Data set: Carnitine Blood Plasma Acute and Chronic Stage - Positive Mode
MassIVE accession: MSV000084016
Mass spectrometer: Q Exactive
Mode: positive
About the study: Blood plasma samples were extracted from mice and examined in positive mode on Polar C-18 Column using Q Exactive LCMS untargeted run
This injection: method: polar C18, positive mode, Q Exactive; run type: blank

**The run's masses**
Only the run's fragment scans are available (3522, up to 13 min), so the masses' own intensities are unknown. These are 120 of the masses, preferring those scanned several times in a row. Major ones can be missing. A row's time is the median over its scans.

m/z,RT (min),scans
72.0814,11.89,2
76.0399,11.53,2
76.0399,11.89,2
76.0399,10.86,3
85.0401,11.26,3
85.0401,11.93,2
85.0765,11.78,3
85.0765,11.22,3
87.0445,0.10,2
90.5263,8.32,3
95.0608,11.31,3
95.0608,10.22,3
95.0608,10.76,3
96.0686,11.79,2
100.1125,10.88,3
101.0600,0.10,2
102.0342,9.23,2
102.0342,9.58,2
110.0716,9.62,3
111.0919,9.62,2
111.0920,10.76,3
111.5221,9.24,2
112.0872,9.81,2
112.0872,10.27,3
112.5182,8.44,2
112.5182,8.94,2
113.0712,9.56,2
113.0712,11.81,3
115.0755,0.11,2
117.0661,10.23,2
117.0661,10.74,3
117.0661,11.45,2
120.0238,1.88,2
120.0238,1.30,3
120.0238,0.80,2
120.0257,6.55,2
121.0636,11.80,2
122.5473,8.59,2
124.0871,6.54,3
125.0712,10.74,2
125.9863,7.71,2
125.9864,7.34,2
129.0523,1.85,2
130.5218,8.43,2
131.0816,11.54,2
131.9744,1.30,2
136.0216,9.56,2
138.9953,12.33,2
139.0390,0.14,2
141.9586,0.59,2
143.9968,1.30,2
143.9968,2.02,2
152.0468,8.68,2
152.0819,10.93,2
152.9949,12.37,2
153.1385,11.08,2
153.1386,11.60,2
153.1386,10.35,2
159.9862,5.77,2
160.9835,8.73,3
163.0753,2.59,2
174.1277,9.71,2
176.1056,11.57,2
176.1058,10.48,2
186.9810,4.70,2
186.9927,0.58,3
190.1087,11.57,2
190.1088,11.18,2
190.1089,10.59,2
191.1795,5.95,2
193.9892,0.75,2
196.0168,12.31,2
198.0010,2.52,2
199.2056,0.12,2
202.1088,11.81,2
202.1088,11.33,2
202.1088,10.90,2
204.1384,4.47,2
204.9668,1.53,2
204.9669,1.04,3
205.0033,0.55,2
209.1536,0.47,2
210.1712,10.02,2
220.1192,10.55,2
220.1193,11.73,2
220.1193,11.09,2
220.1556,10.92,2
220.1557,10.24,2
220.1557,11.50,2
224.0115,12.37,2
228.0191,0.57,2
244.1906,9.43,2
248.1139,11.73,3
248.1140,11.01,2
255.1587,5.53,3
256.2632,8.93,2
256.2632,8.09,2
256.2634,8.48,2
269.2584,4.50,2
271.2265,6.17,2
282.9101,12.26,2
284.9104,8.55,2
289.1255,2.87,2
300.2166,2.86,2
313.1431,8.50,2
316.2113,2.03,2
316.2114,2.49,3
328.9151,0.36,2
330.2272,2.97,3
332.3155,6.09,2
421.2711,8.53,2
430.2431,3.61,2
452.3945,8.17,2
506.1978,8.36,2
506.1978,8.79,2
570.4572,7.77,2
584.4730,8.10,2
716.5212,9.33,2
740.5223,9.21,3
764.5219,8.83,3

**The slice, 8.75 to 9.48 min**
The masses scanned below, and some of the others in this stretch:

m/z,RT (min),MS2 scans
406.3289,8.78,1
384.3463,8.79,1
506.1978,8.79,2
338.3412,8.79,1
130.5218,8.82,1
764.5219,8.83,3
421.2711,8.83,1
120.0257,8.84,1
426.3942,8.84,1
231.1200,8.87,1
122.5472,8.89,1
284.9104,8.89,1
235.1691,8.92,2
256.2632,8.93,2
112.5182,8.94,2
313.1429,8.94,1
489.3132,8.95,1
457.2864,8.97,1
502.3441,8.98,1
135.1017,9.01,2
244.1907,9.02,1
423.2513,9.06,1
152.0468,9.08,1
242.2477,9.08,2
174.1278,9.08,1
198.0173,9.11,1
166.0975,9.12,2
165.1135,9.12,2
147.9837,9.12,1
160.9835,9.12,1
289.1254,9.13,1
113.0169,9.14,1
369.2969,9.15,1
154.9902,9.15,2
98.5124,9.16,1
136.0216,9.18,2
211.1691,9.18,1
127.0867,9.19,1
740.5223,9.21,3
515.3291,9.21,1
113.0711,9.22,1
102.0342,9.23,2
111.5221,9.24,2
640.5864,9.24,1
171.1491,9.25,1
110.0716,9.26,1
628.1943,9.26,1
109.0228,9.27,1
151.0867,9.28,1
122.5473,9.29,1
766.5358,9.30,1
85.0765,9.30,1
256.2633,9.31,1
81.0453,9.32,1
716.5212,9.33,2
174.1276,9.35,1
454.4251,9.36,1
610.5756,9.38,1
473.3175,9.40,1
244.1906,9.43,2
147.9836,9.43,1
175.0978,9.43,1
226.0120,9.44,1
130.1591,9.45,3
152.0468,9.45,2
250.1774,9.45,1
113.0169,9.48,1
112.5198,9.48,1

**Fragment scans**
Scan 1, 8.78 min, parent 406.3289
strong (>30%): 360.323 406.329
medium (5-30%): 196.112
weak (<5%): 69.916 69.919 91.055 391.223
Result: Likely formula C23H45NO3 ([M+Na]+, ion C23H45NNaO3+). Another ion of the same compound would help confirm this.
Peak formulas, by exact mass:
  360.323 = C22H43NNaO+ (loss of CH2O2)
  406.329 = C23H45NNaO3+ precursor

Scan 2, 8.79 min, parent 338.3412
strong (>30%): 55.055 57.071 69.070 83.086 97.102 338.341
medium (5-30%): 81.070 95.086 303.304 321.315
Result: The ion is C22H44NO+. Likely class: Fatty Acyls.
Peak formulas, by exact mass:
  55.055 = C4H7+
  57.071 = C4H9+
  69.070 = C5H9+
  81.070 = C6H9+
  83.086 = C6H11+
  95.086 = C7H11+
  97.102 = C7H13+
  303.304 = C22H39+ (loss of H2O + NH3)
  321.315 = C22H41O+ (loss of NH3)
  338.341 = C22H44NO+ precursor

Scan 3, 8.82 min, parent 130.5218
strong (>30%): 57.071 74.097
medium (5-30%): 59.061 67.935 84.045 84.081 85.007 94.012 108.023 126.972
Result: Formula: undetermined. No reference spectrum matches.

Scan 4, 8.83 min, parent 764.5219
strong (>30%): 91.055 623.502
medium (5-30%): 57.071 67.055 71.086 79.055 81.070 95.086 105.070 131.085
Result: The ion is C43H75NO8P+. Likely class: Glycerophospholipids.
Peak formulas, by exact mass:
  57.071 = C4H9+
  67.055 = C5H7+
  71.086 = C5H11+
  79.055 = C6H7+
  81.070 = C6H9+
  91.055 = C7H7+
  95.086 = C7H11+
  105.070 = C8H9+
  131.085 = C10H11+

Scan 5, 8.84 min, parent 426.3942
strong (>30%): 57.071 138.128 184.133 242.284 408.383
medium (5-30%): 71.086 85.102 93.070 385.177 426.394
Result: Likely formula C26H51NO3 ([M+H]+, ion C26H52NO3+). Likely class: Fatty Acyls.
Structure candidates for C26H51NO3 [M+H]+, most likely first:
  CCCCCCCCCCCCCCCCNC(=O)CCCCCCCCC(=O)O (in silico) (20%)
  not listed (80%)
Peak formulas, by exact mass:
  57.071 = C4H9+
  71.086 = C5H11+
  85.102 = C6H13+
  93.070 = C7H9+
  138.128 = C9H16N+
  184.133 = C10H18NO2+
  242.284 = C16H36N+
  408.383 = C26H50NO2+ (loss of H2O)
  426.394 = C26H52NO3+ precursor

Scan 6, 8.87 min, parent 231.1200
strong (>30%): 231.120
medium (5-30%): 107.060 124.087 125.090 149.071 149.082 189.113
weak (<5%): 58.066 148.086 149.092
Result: By mass alone: 124.087 C6H10N3+, 107.060 C6H7N2+. Formula: undetermined. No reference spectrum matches.

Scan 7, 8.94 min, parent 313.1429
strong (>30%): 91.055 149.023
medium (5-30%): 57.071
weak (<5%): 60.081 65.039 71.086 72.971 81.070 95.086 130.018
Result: The ion is C19H21O4+. Likely class: Benzene and substituted derivatives.
Peak formulas, by exact mass:
  57.071 = C4H9+
  91.055 = C7H7+
  149.023 = C8H5O3+

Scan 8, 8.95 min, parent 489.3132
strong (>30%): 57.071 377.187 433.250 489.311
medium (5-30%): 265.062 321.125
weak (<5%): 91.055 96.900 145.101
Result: Tentative formulas, best first: C29H46O4P+ 0.71. If right, neutral C29H45O4P, [M+H]+. If C29H46O4P+: peaks explained: 433.250 C25H38O4P+, 377.187 C21H30O4P+, 321.125 C17H22O4P+, 265.062 C13H14O4P+, 145.101 C11H13+, 91.055 C7H7+, 57.071 C4H9+. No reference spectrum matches.

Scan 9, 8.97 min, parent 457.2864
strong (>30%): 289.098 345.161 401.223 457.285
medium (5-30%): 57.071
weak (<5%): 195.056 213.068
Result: Ion formula probably C28H42O3P+.
Structure candidates for C28H41O3P [M+H]+, most likely first:
  CC(C)(C)c1cc(C(C)(C)C)c2op(O)oc3c(C(C)(C)C)cc(C(C)(C)C)cc3c2c1 (27%)
  not listed (73%)
Peak formulas, by exact mass:
  57.071 = C4H9+
  213.068 = C10H14O3P+
  289.098 = C16H18O3P+
  345.161 = C20H26O3P+
  401.223 = C24H34O3P+ (loss of C4H8)
  457.285 = C28H42O3P+ precursor

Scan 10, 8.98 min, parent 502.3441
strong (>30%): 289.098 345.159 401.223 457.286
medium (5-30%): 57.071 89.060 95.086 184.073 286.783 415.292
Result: By mass alone: 95.086 C7H11+, 89.060 C4H9O2+, 57.071 C4H9+. Formula: undetermined. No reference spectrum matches.

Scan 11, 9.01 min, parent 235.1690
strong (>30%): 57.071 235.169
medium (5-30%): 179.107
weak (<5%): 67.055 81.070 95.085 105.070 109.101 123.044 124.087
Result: Likely 3,5-Ditert-butyl-4-hydroxybenzaldehyde, CC(C)(C)c1cc(C=O)cc(C(C)(C)C)c1O (C15H22O2, [M+H]+).
Structure candidates for C15H22O2 [M+H]+, most likely first:
  3,5-Ditert-butyl-4-hydroxybenzaldehyde, CC(C)(C)c1cc(C=O)cc(C(C)(C)C)c1O (83%)
  3,5-Di-tert-butylsalicylaldehyde, CC(C)(C)c1cc(C=O)c(O)c(C(C)(C)C)c1 (6%)
  not listed (11%)
Peak formulas, by exact mass:
  57.071 = C4H9+ (piece *C(C)(C)C)
  67.055 = C5H7+
  81.070 = C6H9+
  95.085 = C7H11+
  105.070 = C8H9+
  109.101 = C8H13+
  123.044 = C7H7O2+
  179.107 = C11H15O2+ (piece *c1cc(C=O)cc(C(C)(C)C)c1O)
  235.169 = C15H23O2+ precursor

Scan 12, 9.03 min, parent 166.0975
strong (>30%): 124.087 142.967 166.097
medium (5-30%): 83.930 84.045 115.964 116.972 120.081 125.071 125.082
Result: Likely formula C8H11N3O ([M+H]+, ion C8H12N3O+).
Structure candidates for C8H11N3O [M+H]+, most likely first:
  N-(2,5-dimethylpyrimidin-4-yl)acetamide, CC(=O)Nc1nc(C)ncc1C (in silico) (8%)
  N-(4,6-dimethylpyrimidin-2-yl)acetamide, CC(=O)Nc1nc(C)cc(C)n1 (4%)
  not listed (88%)
Peak formulas, by exact mass:
  84.045 = C4H6NO+ (loss of C4H6N2)
  124.087 = C6H10N3+ (loss of C2H2O)
  125.071 = C6H9N2O+ (loss of C2H3N)
  166.097 = C8H12N3O+ precursor

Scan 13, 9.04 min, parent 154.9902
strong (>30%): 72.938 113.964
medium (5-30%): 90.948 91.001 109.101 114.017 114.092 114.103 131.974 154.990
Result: Likely inorganic or metal-containing ion.

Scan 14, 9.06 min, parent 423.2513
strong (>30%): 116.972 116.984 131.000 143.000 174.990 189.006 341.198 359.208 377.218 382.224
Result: Formula: undetermined. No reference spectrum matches.

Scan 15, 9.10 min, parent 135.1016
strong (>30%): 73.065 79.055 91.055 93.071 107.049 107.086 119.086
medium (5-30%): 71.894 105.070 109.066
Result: The ion is C6H15O3+.

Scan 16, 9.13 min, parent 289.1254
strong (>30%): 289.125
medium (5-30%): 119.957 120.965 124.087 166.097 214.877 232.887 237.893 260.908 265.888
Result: By mass alone: 166.097 C8H12N3O+, 124.087 C6H10N3+. Formula: undetermined. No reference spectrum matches.

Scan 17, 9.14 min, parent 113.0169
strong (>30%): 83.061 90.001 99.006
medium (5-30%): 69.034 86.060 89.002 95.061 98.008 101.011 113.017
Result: Formula: undetermined. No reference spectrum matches.

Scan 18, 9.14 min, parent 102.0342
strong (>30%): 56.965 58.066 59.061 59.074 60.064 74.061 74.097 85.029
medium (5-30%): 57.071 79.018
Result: Formula: undetermined. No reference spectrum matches.

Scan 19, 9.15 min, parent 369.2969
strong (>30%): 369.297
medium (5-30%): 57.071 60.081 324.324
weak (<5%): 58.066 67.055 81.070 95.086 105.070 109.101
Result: By mass alone: 109.101 C8H13+, 105.070 C8H9+, 95.086 C7H11+, 81.070 C6H9+, 67.055 C5H7+, 60.081 C3H10N+, 58.066 C3H8N+, 57.071 C4H9+. Formula: undetermined. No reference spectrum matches.

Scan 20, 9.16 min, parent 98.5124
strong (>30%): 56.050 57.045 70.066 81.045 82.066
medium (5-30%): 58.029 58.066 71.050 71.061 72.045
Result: Formula: undetermined. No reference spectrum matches.

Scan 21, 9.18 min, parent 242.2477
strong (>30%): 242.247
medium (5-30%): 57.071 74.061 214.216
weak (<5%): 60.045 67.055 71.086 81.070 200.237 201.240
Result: Likely formula C15H31NO ([M+H]+, ion C15H32NO+).
Peak formulas, by exact mass:
  57.071 = C4H9+
  60.045 = C2H6NO+
  67.055 = C5H7+
  71.086 = C5H11+
  74.061 = C3H8NO+
  81.070 = C6H9+
  200.237 = C13H30N+ (loss of C2H2O)
  214.216 = C13H28NO+ (loss of C2H4)
  242.247 = C15H32NO+ precursor

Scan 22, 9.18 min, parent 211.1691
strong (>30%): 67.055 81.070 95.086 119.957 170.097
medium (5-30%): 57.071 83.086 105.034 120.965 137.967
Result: The ion is C13H23O2+.

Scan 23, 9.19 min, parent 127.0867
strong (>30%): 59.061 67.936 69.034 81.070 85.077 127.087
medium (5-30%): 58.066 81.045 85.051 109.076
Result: Likely formula C6H10N2O ([M+H]+, ion C6H11N2O+).
Peak formulas, by exact mass:
  58.066 = C3H8N+ (loss of C3H3NO)
  59.061 = C2H7N2+ (loss of C4H4O)
  69.034 = C4H5O+ (loss of C2H6N2)
  81.045 = C4H5N2+ (loss of C2H6O)
  85.077 = C4H9N2+ (loss of C2H2O)
  109.076 = C6H9N2+ (loss of H2O)
  127.087 = C6H11N2O+ precursor

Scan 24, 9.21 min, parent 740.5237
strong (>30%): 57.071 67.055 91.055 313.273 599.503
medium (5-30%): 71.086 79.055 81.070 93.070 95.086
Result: The ion is C41H75NO8P+. Likely class: Glycerophospholipids.
Peak formulas, by exact mass:
  57.071 = C4H9+
  67.055 = C5H7+
  71.086 = C5H11+
  79.055 = C6H7+
  81.070 = C6H9+
  91.055 = C7H7+
  93.070 = C7H9+
  95.086 = C7H11+
  313.273 = C19H37O3+
  599.503 = C39H67O4+

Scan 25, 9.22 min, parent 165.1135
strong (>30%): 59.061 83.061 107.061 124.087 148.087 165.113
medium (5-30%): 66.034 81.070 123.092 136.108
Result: The ion is C8H13N4+.
Peak formulas, by exact mass:
  59.061 = C2H7N2+
  66.034 = C4H4N+ (loss of C4H9N3)
  81.070 = C6H9+ (loss of C2H4N4)
  83.061 = C4H7N2+ (loss of C4H6N2)
  107.061 = C6H7N2+ (loss of C2H6N2)
  123.092 = C7H11N2+ (loss of CH2N2)
  124.087 = C6H10N3+ (loss of C2H3N)
  148.087 = C8H10N3+ (loss of NH3)
  165.113 = C8H13N4+ precursor

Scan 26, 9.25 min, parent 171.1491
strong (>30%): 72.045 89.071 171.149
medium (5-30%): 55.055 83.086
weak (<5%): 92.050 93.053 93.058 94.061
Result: Likely formula C9H18N2O ([M+H]+, ion C9H19N2O+).
Structure candidates for C9H18N2O [M+H]+, most likely first:
  3-Cyclohexyl-1,1-dimethylurea, CN(C)C(=O)NC1CCCCC1 (28%)
  not listed (72%)
Peak formulas, by exact mass:
  55.055 = C4H7+
  72.045 = C3H6NO+ (loss of C6H13N)
  83.086 = C6H11+ (loss of C3H8N2O)
  89.071 = C3H9N2O+ (loss of C6H10)
  171.149 = C9H19N2O+ precursor

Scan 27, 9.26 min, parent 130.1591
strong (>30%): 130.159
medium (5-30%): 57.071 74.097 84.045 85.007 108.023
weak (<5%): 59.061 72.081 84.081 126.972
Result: The ion is C8H20N+.
Peak formulas, by exact mass:
  57.071 = C4H9+ (loss of C4H11N)
  72.081 = C4H10N+ (loss of C4H10)
  74.097 = C4H12N+ (loss of C4H8)
  130.159 = C8H20N+ precursor

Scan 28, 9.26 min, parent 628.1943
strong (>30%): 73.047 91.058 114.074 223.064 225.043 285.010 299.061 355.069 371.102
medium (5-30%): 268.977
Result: Likely siloxane background ion.

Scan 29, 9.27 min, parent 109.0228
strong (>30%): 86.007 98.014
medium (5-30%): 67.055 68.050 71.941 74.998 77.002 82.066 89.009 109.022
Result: Formula: undetermined. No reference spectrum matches.

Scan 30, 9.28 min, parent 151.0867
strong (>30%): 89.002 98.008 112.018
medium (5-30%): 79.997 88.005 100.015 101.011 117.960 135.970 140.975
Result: Ion formula probably C8H11N2O+. Some main peaks are unassigned, so the spectrum may be mixed.

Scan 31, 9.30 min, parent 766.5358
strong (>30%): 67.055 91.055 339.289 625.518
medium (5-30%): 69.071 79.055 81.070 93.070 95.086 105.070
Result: The ion is C43H77NO8P+. Likely class: Glycerophospholipids.
Peak formulas, by exact mass:
  67.055 = C5H7+
  69.071 = C5H9+
  79.055 = C6H7+
  81.070 = C6H9+
  91.055 = C7H7+
  93.070 = C7H9+
  95.086 = C7H11+
  105.070 = C8H9+
  339.289 = C21H39O3+

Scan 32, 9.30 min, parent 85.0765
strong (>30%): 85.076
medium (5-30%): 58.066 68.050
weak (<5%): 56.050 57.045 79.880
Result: The ion is C4H9N2+.
Structure candidates for C4H8N2 [M+H]+, most likely first:
  4-aminobutanenitrile, N#CCCCN (23%)
  3,4-dihydro-2H-pyrrol-5-amine, NC1=NCCC1 (4%)
  not listed (73%)
Peak formulas, by exact mass:
  56.050 = C3H6N+ (loss of CH3N)
  57.045 = C2H5N2+ (loss of C2H4)
  58.066 = C3H8N+ (loss of HCN)
  68.050 = C4H6N+ (loss of NH3)
  85.076 = C4H9N2+ precursor

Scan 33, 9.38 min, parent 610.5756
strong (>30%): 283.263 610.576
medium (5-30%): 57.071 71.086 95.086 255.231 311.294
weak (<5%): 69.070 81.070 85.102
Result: The ion is C38H76NO4+.
Peak formulas, by exact mass:
  57.071 = C4H9+
  69.070 = C5H9+
  71.086 = C5H11+
  81.070 = C6H9+
  85.102 = C6H13+
  95.086 = C7H11+
  255.231 = C16H31O2+
  283.263 = C18H35O2+
  311.294 = C20H39O2+
  610.576 = C38H76NO4+ precursor

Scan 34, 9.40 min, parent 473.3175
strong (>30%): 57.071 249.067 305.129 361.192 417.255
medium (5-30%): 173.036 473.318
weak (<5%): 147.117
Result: Likely formula C29H45O3P ([M+H]+, ion C29H46O3P+). Likely class: Benzene and substituted derivatives.
Structure candidates for C29H45O3P [M+H]+, most likely first:
  CC(C)(C)c1ccc(OP(C)(=O)Oc2ccc(C(C)(C)C)cc2C(C)(C)C)c(C(C)(C)C)c1 (25%)
  bis(2,4-ditert-butylphenyl) methyl phosphite, COP(Oc1ccc(C(C)(C)C)cc1C(C)(C)C)Oc1ccc(C(C)(C)C)cc1C(C)(C)C (14%)
  Cc1cc(C(C)(C)C)c(OP(O)Oc2ccc(C(C)(C)C)cc2C(C)(C)C)c(C(C)(C)C)c1 (11%)
  not listed (50%)
Peak formulas, by exact mass:
  57.071 = C4H9+
  173.036 = C7H10O3P+
  249.067 = C13H14O3P+
  305.129 = C17H22O3P+
  361.192 = C21H30O3P+
  417.255 = C25H38O3P+ (loss of C4H8)
  473.318 = C29H46O3P+ precursor

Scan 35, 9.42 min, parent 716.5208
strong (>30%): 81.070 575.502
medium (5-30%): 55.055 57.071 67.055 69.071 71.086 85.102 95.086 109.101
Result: Fragments are those of a phosphatidylethanolamine. Mass fits PE 34:2, C39H74NO8P, as [M+H]+. Sum composition; the individual chains are not resolved.
Peak formulas, by exact mass:
  55.055 = C4H7+
  57.071 = C4H9+
  67.055 = C5H7+
  69.071 = C5H9+
  71.086 = C5H11+
  81.070 = C6H9+
  85.102 = C6H13+
  95.086 = C7H11+
  109.101 = C8H13+
  575.502 = C37H67O4+

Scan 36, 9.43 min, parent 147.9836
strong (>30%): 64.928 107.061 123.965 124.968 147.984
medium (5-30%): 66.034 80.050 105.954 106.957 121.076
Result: Formula: undetermined. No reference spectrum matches.

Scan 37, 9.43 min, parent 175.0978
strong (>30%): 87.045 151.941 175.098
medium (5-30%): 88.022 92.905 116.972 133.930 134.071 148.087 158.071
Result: The ion is C9H11N4+. This scan alone may not settle the call.

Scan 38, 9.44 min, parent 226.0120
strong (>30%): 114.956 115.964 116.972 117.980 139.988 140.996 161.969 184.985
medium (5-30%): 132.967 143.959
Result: Likely inorganic or metal-containing ion.

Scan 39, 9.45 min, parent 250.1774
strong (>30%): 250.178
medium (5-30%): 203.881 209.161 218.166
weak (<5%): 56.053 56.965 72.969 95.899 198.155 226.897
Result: The ion is C13H25NNaO2+. Another ion of the same compound would help confirm this.

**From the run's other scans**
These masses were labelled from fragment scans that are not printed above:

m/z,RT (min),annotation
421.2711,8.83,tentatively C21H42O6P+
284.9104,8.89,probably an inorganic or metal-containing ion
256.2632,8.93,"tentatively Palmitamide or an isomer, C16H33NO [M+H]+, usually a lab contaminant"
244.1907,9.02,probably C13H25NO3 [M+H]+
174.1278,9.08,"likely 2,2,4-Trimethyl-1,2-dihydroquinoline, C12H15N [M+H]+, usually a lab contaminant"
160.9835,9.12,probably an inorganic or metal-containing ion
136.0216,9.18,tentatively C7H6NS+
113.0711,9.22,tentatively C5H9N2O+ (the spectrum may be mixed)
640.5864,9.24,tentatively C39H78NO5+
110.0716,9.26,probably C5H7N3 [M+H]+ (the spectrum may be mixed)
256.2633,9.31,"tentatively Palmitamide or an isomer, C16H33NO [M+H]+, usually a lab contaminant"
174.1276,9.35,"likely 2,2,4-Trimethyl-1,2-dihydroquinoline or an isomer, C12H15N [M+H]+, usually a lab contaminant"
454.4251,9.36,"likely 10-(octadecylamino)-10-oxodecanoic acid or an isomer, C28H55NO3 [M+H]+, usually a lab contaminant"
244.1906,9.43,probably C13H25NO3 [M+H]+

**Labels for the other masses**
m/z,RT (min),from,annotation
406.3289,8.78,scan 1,probably C23H45NO3 [M+Na]+
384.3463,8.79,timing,probably [M+H]+ of the molecule that gives 406.3289 (C23H45NO3)
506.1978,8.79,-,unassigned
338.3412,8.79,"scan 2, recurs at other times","C22H44NO+ (perhaps background, or a peak's tail)"
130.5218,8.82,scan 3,unassigned
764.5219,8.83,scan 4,C43H75NO8P+
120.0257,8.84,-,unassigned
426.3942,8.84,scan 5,probably C26H51NO3 [M+H]+
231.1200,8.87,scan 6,unassigned
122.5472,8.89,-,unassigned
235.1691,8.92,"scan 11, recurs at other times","likely 3,5-Ditert-butyl-4-hydroxybenzaldehyde, C15H22O2 [M+H]+, usually a lab contaminant (perhaps background, or a peak's tail)"
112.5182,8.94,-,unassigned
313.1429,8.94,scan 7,C19H21O4+
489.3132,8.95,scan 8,unassigned
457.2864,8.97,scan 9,tentatively C28H42O3P+
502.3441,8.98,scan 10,unassigned
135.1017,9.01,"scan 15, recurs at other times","probably C6H15O3+ (perhaps background, or a peak's tail)"
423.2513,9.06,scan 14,unassigned
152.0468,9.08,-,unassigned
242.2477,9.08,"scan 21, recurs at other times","probably C15H31NO [M+H]+ (perhaps background, or a peak's tail)"
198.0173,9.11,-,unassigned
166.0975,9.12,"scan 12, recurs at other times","probably C8H11N3O [M+H]+ (perhaps background, or a peak's tail)"
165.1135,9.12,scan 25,C8H13N4+
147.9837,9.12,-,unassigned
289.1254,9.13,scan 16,unassigned
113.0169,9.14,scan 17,unassigned
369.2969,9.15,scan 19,unassigned
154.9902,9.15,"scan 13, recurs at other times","probably an inorganic or metal-containing ion (perhaps background, or a peak's tail)"
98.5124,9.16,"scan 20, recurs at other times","unassigned (perhaps background, or a peak's tail)"
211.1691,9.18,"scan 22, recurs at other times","probably C13H23O2+ (perhaps background, or a peak's tail)"
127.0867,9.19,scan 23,probably C6H10N2O [M+H]+
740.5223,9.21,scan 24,C41H75NO8P+
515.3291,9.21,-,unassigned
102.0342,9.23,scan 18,unassigned
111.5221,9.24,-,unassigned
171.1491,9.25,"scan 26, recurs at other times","probably C9H18N2O [M+H]+ (perhaps background, or a peak's tail)"
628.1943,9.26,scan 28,probably a siloxane background ion
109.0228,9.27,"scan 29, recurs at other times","unassigned (perhaps background, or a peak's tail)"
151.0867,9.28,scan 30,tentatively C8H11N2O+ (the spectrum may be mixed)
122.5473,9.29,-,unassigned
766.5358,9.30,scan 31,C43H77NO8P+
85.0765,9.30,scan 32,C4H9N2+
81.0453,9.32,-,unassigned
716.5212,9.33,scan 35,"PE 34:2, C39H74NO8P [M+H]+"
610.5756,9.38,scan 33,C38H76NO4+
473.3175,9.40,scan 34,probably C29H45O3P [M+H]+
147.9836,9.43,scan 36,unassigned
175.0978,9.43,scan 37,probably C9H11N4+
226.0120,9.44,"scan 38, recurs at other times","probably an inorganic or metal-containing ion (perhaps background, or a peak's tail)"
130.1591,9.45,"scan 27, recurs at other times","C8H20N+ (perhaps background, or a peak's tail)"
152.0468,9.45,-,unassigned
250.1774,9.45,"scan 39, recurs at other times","probably C13H25NNaO2+ (perhaps background, or a peak's tail)"
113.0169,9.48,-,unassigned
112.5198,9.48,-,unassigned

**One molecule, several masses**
- At 8.78 min, 2 masses probably come from one molecule, C23H45NO3: 406.3289 [M+Na]+ and 384.3463 [M+H]+.